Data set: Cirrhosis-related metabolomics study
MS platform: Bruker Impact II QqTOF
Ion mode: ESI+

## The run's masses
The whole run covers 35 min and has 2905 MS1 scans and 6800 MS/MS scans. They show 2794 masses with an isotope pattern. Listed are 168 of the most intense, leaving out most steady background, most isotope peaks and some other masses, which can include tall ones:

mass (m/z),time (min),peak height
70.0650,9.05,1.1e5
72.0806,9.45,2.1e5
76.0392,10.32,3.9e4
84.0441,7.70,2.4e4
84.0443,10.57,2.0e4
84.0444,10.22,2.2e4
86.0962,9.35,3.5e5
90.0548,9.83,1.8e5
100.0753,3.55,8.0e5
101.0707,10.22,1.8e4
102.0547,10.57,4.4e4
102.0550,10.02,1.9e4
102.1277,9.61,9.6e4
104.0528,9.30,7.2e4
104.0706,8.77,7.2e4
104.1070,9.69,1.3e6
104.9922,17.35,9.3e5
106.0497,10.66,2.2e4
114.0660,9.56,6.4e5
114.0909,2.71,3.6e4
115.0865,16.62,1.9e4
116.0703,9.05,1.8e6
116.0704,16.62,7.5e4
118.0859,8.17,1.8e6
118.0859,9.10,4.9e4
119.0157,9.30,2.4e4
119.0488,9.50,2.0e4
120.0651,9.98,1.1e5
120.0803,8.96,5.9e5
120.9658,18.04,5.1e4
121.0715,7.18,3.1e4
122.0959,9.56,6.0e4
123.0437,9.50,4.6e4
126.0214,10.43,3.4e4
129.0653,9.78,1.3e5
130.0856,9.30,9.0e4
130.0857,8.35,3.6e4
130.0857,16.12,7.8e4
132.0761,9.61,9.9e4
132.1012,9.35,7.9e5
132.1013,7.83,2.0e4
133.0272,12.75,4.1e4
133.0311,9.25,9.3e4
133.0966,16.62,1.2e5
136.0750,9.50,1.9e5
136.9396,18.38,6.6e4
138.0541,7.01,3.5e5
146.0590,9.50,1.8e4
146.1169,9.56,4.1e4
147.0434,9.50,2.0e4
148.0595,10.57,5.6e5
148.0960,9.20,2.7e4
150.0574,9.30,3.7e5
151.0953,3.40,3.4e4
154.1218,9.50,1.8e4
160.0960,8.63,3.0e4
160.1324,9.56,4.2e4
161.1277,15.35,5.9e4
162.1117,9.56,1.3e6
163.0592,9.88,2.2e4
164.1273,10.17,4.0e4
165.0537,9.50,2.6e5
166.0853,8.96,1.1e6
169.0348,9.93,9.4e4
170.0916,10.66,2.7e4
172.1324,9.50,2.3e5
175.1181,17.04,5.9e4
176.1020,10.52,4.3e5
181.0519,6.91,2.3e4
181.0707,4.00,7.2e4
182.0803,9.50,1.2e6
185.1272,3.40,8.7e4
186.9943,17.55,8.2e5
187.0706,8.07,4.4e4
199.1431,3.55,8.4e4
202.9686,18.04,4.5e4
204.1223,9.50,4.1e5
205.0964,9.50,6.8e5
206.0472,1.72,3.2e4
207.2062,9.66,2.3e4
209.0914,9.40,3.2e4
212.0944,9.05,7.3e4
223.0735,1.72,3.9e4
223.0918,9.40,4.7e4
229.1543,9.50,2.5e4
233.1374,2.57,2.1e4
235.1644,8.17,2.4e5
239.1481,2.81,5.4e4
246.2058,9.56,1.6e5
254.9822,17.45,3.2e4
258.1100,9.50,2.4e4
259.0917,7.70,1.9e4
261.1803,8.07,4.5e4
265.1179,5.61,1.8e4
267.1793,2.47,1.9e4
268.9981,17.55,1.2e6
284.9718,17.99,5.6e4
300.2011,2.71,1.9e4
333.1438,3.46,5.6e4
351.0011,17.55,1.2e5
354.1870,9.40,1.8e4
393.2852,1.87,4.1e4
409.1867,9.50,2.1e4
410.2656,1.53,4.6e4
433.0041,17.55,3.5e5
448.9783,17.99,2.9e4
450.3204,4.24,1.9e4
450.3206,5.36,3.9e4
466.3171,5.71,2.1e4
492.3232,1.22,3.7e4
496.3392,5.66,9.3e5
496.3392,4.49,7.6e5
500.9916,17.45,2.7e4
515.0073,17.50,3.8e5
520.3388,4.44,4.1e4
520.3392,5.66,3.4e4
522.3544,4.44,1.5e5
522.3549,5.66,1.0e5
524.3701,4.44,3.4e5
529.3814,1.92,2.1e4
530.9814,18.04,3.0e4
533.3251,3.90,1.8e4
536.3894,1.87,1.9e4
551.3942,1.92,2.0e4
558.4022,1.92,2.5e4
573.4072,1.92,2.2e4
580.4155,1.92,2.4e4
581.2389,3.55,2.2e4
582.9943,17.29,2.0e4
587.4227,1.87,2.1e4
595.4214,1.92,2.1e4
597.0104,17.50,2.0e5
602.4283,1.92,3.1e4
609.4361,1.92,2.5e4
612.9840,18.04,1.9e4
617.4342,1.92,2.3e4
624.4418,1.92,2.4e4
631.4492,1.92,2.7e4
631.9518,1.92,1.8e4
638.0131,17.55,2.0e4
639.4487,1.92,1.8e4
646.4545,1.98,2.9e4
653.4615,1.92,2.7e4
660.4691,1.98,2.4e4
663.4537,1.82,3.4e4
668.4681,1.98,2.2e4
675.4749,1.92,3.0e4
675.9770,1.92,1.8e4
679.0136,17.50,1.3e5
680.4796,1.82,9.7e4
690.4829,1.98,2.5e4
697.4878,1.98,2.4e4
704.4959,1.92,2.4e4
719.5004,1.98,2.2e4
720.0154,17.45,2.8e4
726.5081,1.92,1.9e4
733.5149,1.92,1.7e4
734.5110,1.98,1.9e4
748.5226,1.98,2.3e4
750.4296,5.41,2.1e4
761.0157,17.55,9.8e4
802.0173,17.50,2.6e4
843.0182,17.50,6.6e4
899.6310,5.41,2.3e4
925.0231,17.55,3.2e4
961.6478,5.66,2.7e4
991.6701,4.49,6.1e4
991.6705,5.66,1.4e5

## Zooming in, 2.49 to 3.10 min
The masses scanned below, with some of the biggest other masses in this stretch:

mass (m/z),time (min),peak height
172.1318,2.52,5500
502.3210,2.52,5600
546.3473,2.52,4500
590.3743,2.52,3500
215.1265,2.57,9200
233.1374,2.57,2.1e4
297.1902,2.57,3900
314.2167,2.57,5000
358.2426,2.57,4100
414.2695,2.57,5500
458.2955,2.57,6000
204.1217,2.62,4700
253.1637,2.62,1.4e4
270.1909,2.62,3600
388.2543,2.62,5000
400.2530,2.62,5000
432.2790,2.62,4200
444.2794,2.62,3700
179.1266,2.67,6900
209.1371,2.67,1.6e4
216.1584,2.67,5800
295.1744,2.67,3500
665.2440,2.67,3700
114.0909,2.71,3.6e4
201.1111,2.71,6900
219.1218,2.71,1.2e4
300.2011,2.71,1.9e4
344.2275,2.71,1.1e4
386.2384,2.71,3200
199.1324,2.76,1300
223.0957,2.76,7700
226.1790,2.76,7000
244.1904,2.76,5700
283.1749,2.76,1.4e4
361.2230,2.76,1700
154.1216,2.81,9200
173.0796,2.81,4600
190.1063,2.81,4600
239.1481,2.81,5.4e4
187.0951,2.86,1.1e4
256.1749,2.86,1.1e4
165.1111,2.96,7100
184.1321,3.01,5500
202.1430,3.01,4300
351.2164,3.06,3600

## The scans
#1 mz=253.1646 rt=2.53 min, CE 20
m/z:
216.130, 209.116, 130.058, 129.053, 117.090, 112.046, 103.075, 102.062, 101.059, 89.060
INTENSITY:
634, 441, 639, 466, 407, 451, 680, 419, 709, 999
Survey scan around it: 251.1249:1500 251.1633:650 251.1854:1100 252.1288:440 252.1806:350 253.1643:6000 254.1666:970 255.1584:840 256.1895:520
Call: Likely formula C11H24O6 ([M+H]+, ion C11H25O6+). This scan alone may not settle the call.
Assigned peaks: 89.060 C4H9O2+ (loss of C7H16O4); 101.059 C5H9O2+; 103.075 C5H11O2+ (loss of C6H14O4); 117.090 C6H13O2+ (loss of C5H12O4); 129.053 C6H9O3+
Chance of each structure for C11H24O6 [M+H]+: COCCOCCOCOCCOCCOC, p=19%; 2,5,8,11,14-Pentaoxahexadecan-16-ol, COCCOCCOCCOCCOCCO, p=4%; none of these, p=77%

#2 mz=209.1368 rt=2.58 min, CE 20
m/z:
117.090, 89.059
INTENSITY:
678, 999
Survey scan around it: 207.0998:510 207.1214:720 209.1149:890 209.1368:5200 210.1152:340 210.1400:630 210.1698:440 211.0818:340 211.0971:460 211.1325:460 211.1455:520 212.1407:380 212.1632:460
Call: Tentative composition C9H21O5+.
Assigned peaks: 89.059 C4H9O2+ (loss of C5H12O3); 117.090 C6H13O2+ (loss of C3H8O3)

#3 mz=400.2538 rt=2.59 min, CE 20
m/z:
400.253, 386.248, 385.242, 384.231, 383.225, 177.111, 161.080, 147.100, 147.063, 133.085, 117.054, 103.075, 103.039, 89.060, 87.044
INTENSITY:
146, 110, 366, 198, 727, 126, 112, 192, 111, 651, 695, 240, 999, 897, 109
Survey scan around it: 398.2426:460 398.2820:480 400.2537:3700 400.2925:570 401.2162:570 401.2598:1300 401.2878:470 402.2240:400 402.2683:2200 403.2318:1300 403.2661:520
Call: Tentative composition C17H38NO9+.
Assigned peaks: 87.044 C4H7O2+; 89.060 C4H9O2+; 103.039 C4H7O3+; 103.075 C5H11O2+; 117.054 C5H9O3+; 133.085 C6H13O3+; 147.063 C6H11O4+; 147.100 C7H15O3+; 161.080 C7H13O4+; 177.111 C8H17O4+; 383.225 C17H35O9+ (loss of NH3); 400.253 precursor
Chance of each structure for C17H34O9 [M+NH4]+: CCOCCOCCOCCOCCOCCOCCOCC(=O)OC, p=18%; CCOC(=O)COCCOCCOCCOCCOCCOCCOC, p=6%; none of these, p=76%

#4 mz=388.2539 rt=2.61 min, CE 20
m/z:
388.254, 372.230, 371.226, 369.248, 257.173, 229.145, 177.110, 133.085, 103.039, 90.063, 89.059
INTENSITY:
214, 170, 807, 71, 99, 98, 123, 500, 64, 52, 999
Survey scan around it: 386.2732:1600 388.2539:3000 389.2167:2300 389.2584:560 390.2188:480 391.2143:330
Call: Likely Octaethylene glycol, OCCOCCOCCOCCOCCOCCOCCOCCO (C16H34O9, [M+NH4]+). Class: Organooxygen compounds.
Assigned peaks: 89.059 C4H9O2+ from *CCOCCO; 103.039 C4H7O3+; 133.085 C6H13O3+ from *CCOCCOCCO; 177.110 C8H17O4+ from *CCOCCOCCOCCO; 257.173 C14H25O4+; 371.226 C16H35O9+ (loss of NH3); 388.254 precursor
Chance of each structure for C16H34O9 [M+NH4]+: Octaethylene glycol, OCCOCCOCCOCCOCCOCCOCCOCCO, p=90%; none of these, p=10%

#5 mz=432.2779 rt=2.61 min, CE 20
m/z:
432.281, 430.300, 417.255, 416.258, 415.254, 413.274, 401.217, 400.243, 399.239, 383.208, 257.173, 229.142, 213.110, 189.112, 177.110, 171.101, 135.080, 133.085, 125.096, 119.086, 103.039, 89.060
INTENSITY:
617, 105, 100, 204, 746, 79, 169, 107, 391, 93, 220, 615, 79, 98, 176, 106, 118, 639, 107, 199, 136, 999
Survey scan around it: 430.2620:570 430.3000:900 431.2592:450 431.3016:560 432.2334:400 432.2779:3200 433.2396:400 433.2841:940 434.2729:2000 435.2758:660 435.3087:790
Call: Likely Nonaethylene glycol, OCCOCCOCCOCCOCCOCCOCCOCCOCCO (C18H38O10, [M+NH4]+). This scan alone may not settle the call.
Assigned peaks: 89.060 C4H9O2+ from *CCOCCO; 103.039 C4H7O3+; 119.086 C9H11+; 125.096 C8H13O+; 133.085 C6H13O3+ from *CCOCCOCCO; 135.080 C9H11O+; 171.101 C9H15O3+; 177.110 C8H17O4+ from *CCOCCOCCOCCO; 189.112 C9H17O4+; 213.110 C11H17O4+; 229.142 C12H21O4+; 415.254 C18H39O10+ (loss of NH3); 432.281 precursor
Chance of each structure for C18H38O10 [M+NH4]+: Nonaethylene glycol, OCCOCCOCCOCCOCCOCCOCCOCCOCCO, p=72%; none of these, p=28%

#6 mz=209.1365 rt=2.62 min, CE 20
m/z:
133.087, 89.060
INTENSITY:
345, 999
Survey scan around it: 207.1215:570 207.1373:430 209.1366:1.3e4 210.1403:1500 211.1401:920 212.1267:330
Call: The ion is C9H21O5+.
Assigned peaks: 89.060 C4H9O2+ (loss of C5H12O3); 133.087 C6H13O3+ (loss of C3H8O2)
Chance of each structure for C9H20O5 [M+H]+: COCCOCCOCCOCCO, p=11%; none of these, p=89%

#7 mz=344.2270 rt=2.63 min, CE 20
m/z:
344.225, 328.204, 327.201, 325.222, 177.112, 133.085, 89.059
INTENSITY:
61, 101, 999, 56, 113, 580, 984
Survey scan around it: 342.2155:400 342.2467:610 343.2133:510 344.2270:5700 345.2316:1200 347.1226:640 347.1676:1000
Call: C14H30O8, seen as [M+NH4]+; assigned to heptaethylene glycol, OCCOCCOCCOCCOCCOCCOCCO. Class: Organooxygen compounds.
Assigned peaks: 89.059 C4H9O2+ from *CCOCCO; 133.085 C6H13O3+ from *CCOCCOCCO; 177.112 C8H17O4+ from *CCOCCOCCOCCO; 327.201 C14H31O8+ (loss of NH3); 344.225 precursor
Chance of each structure for C14H30O8 [M+NH4]+: heptaethylene glycol, OCCOCCOCCOCCOCCOCCOCCO, p=95%; none of these, p=5%

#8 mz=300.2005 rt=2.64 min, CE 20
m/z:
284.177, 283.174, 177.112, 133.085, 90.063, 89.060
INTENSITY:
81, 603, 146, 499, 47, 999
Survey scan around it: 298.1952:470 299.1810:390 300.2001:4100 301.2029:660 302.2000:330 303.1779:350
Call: C12H26O7, seen as [M+NH4]+; assigned to Hexaethylene glycol, OCCOCCOCCOCCOCCOCCO. Class: Organooxygen compounds.
Assigned peaks: 89.060 C4H9O2+ from *CCOCCO; 133.085 C6H13O3+ from *CCOCCOCCO; 283.174 C12H27O7+ (loss of NH3)
Chance of each structure for C12H26O7 [M+NH4]+: Hexaethylene glycol, OCCOCCOCCOCCOCCOCCO, p=94%; none of these, p=6%

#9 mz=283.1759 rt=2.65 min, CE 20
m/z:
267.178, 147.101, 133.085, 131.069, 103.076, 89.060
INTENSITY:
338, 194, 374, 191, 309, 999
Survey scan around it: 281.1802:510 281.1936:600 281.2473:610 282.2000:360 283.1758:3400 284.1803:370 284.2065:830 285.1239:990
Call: Comes out with scan 8, and together they fit one molecule, C12H26O7, as [M+NH4]+ there and [M+H]+ here. Likely Hexaethylene glycol, OCCOCCOCCOCCOCCOCCO (C12H26O7, [M+H]+). Class: Organooxygen compounds.
Assigned peaks: 89.060 C4H9O2+ from *CCOCCO; 103.076 C5H11O2+ (loss of C7H16O5); 131.069 C6H11O3+; 133.085 C6H13O3+ from *CCOCCOCCO; 147.101 C7H15O3+ (loss of C5H12O4)
Chance of each structure for C12H26O7 [M+H]+: Hexaethylene glycol, OCCOCCOCCOCCOCCOCCO, p=74%; COCCOCCOCCOCCOCCOCO, p=12%; none of these, p=14%

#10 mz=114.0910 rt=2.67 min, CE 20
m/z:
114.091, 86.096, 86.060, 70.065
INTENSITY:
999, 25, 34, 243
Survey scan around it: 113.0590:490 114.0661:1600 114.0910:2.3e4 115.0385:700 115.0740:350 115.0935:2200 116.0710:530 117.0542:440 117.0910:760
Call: Likely formula C6H11NO ([M+H]+, ion C6H12NO+).
Assigned peaks: 70.065 C4H8N+ (loss of C2H4O); 86.060 C4H8NO+ (loss of C2H4); 86.096 C5H12N+ (loss of CO); 114.091 precursor
Chance of each structure for C6H11NO [M+H]+: 2,4,5-trimethyl-2,5-dihydro-1,3-oxazole, CC1=NC(C)OC1C, p=26%; 1-(oxetan-3-yl)azetidine, C1CN(C2COC2)C1, p=4%; none of these, p=70%

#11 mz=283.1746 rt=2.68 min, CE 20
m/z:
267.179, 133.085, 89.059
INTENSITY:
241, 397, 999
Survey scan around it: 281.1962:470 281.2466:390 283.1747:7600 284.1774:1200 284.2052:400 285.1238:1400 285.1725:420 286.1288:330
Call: Elutes with scan 8, and the two masses fit one molecule, C12H26O7, as [M+NH4]+ there and [M+H]+ here. Likely Hexaethylene glycol, OCCOCCOCCOCCOCCOCCO (C12H26O7, [M+H]+). Class: Organooxygen compounds.
Assigned peaks: 89.059 C4H9O2+ from *CCOCCO; 133.085 C6H13O3+ from *CCOCCOCCO
Chance of each structure for C12H26O7 [M+H]+: Hexaethylene glycol, OCCOCCOCCOCCOCCOCCO, p=73%; COCCOCCOCCOCCOCCOCO, p=12%; none of these, p=15%

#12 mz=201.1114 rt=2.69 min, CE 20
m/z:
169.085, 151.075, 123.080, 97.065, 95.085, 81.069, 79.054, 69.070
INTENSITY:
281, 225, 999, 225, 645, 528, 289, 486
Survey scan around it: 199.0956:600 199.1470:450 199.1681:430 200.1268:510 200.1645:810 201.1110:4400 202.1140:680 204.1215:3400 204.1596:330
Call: Likely formula C10H16O4 ([M+H]+, ion C10H17O4+).
Assigned peaks: 69.070 C5H9+ (loss of C5H8O4); 79.054 C6H7+ (loss of C4H10O4); 81.069 C6H9+ (loss of C4H8O4); 95.085 C7H11+ (loss of C3H6O4); 97.065 C6H9O+ (loss of C4H8O3); 123.080 C8H11O+ (loss of C2H6O3); 151.075 C9H11O2+; 169.085 C9H13O3+ (loss of CH4O)

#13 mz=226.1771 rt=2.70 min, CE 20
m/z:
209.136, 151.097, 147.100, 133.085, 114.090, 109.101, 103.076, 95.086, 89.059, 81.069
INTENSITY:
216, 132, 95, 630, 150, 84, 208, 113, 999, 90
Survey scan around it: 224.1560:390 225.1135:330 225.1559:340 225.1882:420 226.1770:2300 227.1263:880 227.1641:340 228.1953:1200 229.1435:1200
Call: Tentative composition C13H24NO2+.
Assigned peaks: 81.069 C6H9+ (loss of C7H15NO2); 95.086 C7H11+ (loss of C6H13NO2); 103.076 C5H11O2+ (loss of C8H13N); 109.101 C8H13+ (loss of C5H11NO2); 114.090 C6H12NO+ (loss of C7H12O)

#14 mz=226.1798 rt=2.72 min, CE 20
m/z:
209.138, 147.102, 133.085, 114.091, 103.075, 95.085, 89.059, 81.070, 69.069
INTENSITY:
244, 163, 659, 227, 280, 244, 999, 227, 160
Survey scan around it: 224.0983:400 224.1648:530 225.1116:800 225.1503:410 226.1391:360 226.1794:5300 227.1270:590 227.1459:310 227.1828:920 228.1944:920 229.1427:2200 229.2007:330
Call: Tentative composition C13H24NO2+.
Assigned peaks: 69.069 C5H9+ (loss of C8H15NO2); 81.070 C6H9+ (loss of C7H15NO2); 95.085 C7H11+ (loss of C6H13NO2); 103.075 C5H11O2+ (loss of C8H13N); 114.091 C6H12NO+ (loss of C7H12O)

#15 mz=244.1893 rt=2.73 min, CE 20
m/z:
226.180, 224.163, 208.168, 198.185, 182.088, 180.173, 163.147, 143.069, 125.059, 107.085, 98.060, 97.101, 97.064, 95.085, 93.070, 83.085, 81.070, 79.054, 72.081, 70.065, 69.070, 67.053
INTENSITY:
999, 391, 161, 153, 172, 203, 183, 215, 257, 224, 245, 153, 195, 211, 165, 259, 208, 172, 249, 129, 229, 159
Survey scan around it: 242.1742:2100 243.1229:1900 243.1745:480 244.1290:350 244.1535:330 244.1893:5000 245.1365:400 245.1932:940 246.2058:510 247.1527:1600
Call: Tentative composition C13H26NO3+.
Assigned peaks: 67.053 C5H7+ (loss of C8H19NO3); 69.070 C5H9+ (loss of C8H17NO3); 70.065 C4H8N+ (loss of C9H18O3); 72.081 C4H10N+ (loss of C9H16O3); 79.054 C6H7+; 81.070 C6H9+ (loss of C7H17NO3); 83.085 C6H11+ (loss of C7H15NO3); 93.070 C7H9+; 95.085 C7H11+ (loss of C6H15NO3); 97.064 C6H9O+ (loss of C7H17NO2); 97.101 C7H13+ (loss of C6H13NO3); 98.060 C5H8NO+ (loss of C8H18O2); 107.085 C8H11+; 125.059 C7H9O2+; 143.069 C7H11O3+ (loss of C6H15N); 163.147 C12H19+; 180.173 C12H22N+ (loss of CH2O2 + H2O); 198.185 C12H24NO+ (loss of CH2O2); 208.168 C13H22NO+ (loss of 2 H2O); 226.180 C13H24NO2+ (loss of H2O)

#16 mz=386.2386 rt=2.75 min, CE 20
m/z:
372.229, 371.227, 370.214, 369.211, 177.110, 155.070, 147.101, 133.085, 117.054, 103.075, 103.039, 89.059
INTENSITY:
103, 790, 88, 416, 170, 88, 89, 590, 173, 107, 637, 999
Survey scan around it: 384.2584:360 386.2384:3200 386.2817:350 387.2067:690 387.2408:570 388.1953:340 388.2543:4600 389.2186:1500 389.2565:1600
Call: Tentative composition C16H36NO9+. The call may need more than this one scan.
Assigned peaks: 89.059 C4H9O2+; 103.039 C4H7O3+; 103.075 C5H11O2+; 117.054 C5H9O3+; 133.085 C6H13O3+; 147.101 C7H15O3+; 155.070 C8H11O3+; 177.110 C8H17O4+; 369.211 C16H33O9+ (loss of NH3)

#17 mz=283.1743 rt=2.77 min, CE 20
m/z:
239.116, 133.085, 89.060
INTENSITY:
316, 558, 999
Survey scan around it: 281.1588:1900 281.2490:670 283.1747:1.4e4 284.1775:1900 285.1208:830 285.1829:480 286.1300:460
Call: Elutes with scan 8, and the two masses fit one molecule, C12H26O7, as [M+NH4]+ there and [M+H]+ here. The ion is then C12H27O7+.
Assigned peaks: 89.060 C4H9O2+ (loss of C8H18O5); 133.085 C6H13O3+ (loss of C6H14O4)
Chance of each structure for C12H26O7 [M+H]+: Hexaethylene glycol, OCCOCCOCCOCCOCCOCCO, p=44%; none of these, p=56%

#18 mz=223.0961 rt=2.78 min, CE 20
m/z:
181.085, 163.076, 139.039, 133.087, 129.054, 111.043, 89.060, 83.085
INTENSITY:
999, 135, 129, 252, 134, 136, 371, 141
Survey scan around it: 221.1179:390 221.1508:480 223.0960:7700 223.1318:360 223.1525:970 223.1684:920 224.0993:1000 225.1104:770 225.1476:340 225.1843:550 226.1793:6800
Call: Likely formula C12H14O4 ([M+H]+, ion C12H15O4+).
Assigned peaks: 83.085 C6H11+ (loss of C6H4O4); 89.060 C4H9O2+ (loss of C8H6O2); 111.043 C6H7O2+ (loss of C6H8O2); 129.054 C6H9O3+ (loss of C6H6O); 139.039 C7H7O3+ (loss of C5H8O); 163.076 C10H11O2+ (loss of C2H4O2); 181.085 C10H13O3+ (loss of C2H2O)

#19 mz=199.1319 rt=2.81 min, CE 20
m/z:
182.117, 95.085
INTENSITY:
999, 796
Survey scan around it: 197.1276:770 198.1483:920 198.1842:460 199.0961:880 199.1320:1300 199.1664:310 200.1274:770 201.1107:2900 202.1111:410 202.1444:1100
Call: Tentative composition C11H19O3+. Another ion of the same compound would help confirm this. Much of the strong signal is not assigned to this ion.

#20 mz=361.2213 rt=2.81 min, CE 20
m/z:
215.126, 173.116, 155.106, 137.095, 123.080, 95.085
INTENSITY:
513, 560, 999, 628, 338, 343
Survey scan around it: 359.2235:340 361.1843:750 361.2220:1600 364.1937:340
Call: Likely formula C18H32O7 ([M+H]+, ion C18H33O7+).
Assigned peaks: 95.085 C7H11+; 123.080 C8H11O+; 137.095 C9H13O+; 155.106 C9H15O2+; 173.116 C9H17O3+ (loss of C9H16O4); 215.126 C11H19O4+ (loss of C7H14O3)

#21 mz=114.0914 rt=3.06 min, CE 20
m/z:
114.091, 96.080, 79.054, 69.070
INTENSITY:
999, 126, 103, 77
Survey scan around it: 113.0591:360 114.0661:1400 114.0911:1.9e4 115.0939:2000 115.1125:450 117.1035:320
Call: Likely Caprolactam, OC1=NCCCCC1 (C6H11NO, [M+H]+).
Assigned peaks: 69.070 C5H9+ (loss of CH3NO); 79.054 C6H7+ (loss of H2O + NH3); 96.080 C6H10N+ (loss of H2O); 114.091 precursor
Chance of each structure for C6H11NO [M+H]+: Caprolactam, OC1=NCCCCC1, p=71%; none of these, p=29%

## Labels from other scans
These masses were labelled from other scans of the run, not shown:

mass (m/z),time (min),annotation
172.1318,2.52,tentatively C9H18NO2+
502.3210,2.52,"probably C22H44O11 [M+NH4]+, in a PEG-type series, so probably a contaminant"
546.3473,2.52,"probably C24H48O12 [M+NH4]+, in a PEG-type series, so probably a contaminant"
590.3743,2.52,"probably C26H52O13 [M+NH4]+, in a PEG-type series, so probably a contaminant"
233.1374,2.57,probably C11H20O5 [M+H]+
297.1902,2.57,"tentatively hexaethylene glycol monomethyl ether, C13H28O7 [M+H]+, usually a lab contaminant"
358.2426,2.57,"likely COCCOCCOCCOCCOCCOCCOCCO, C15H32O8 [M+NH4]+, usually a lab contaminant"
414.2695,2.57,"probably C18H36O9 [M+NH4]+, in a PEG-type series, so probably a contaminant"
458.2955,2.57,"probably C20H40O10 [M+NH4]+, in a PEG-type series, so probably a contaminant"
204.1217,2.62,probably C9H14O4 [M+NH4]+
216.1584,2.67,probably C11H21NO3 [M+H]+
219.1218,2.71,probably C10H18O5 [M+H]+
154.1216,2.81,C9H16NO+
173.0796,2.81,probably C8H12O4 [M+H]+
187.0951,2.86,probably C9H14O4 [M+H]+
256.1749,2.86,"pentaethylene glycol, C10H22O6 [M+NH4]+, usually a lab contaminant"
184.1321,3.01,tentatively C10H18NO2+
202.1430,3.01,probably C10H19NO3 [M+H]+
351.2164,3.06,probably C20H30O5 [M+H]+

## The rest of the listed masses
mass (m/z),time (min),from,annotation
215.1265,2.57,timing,probably [M+H-H2O]+ of the molecule that gives 233.1374 (C11H20O5)
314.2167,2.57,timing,"probably [M+NH4]+ of the molecule that gives 297.1902 (tentatively hexaethylene glycol monomethyl ether), usually a lab contaminant"
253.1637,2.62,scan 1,probably C11H24O6 [M+H]+
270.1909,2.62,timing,probably [M+NH4]+ of the molecule that gives 253.1637 (C11H24O6)
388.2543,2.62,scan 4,"likely Octaethylene glycol, C16H34O9 [M+NH4]+, usually a lab contaminant"
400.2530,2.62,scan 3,"tentatively C17H38NO9+, in a PEG-type series, so probably a contaminant"
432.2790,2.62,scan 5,"likely Nonaethylene glycol, C18H38O10 [M+NH4]+, usually a lab contaminant"
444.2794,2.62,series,"likely a PEG-type polymer or detergent, in a series 44.026 Da apart in neutral mass"
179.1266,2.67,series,"likely a PEG-type polymer or detergent, in a series 44.026 Da apart in neutral mass"
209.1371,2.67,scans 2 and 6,tentatively C9H21O5+
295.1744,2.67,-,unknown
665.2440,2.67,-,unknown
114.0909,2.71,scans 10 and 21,"likely Caprolactam, C6H11NO [M+H]+, usually a lab contaminant"
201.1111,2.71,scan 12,probably C10H16O4 [M+H]+
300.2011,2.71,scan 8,"Hexaethylene glycol, C12H26O7 [M+NH4]+, usually a lab contaminant"
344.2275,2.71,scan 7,"heptaethylene glycol, C14H30O8 [M+NH4]+, usually a lab contaminant"
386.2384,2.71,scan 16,tentatively C16H36NO9+
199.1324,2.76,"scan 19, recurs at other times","tentatively C11H19O3+ (the spectrum may be mixed) (perhaps background, or a peak's tail)"
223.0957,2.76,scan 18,probably C12H14O4 [M+H]+
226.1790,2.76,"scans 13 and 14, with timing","C13H24NO2+, probably an in-source fragment of the molecule that gives 244.1904 (tentatively C13H26NO3+)"
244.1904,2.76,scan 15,tentatively C13H26NO3+
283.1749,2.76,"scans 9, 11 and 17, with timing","probably [M+H]+ of the molecule that gives 300.2011 (Hexaethylene glycol), usually a lab contaminant"
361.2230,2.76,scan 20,probably C18H32O7 [M+H]+
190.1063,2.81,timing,probably [M+NH4]+ of the molecule that gives 173.0796 (C8H12O4)
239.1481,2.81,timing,"probably [M+H]+ of the molecule that gives 256.1749 (pentaethylene glycol), usually a lab contaminant"
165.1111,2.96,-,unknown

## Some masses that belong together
- At 2.57 min, 2 masses probably come from one molecule, tentatively hexaethylene glycol monomethyl ether (C13H28O7), usually a lab contaminant: 297.1902 [M+H]+ and 314.2167 [M+NH4]+.
- At 2.57 min, 2 masses probably come from one molecule, C11H20O5: 233.1374 [M+H]+ and 215.1265 [M+H-H2O]+.
- At 2.62 min, 2 masses probably come from one molecule, C11H24O6: 253.1637 [M+H]+ and 270.1909 [M+NH4]+.
- At 2.71 min, 2 masses probably come from one molecule, Hexaethylene glycol (C12H26O7), usually a lab contaminant: 300.2011 [M+NH4]+ and 283.1749 [M+H]+.
- At 2.81 min, 2 masses probably come from one molecule, C8H12O4: 173.0796 [M+H]+ and 190.1063 [M+NH4]+.
- At 2.86 min, 2 masses probably come from one molecule, pentaethylene glycol (C10H22O6), usually a lab contaminant: 256.1749 [M+NH4]+ and 239.1481 [M+H]+.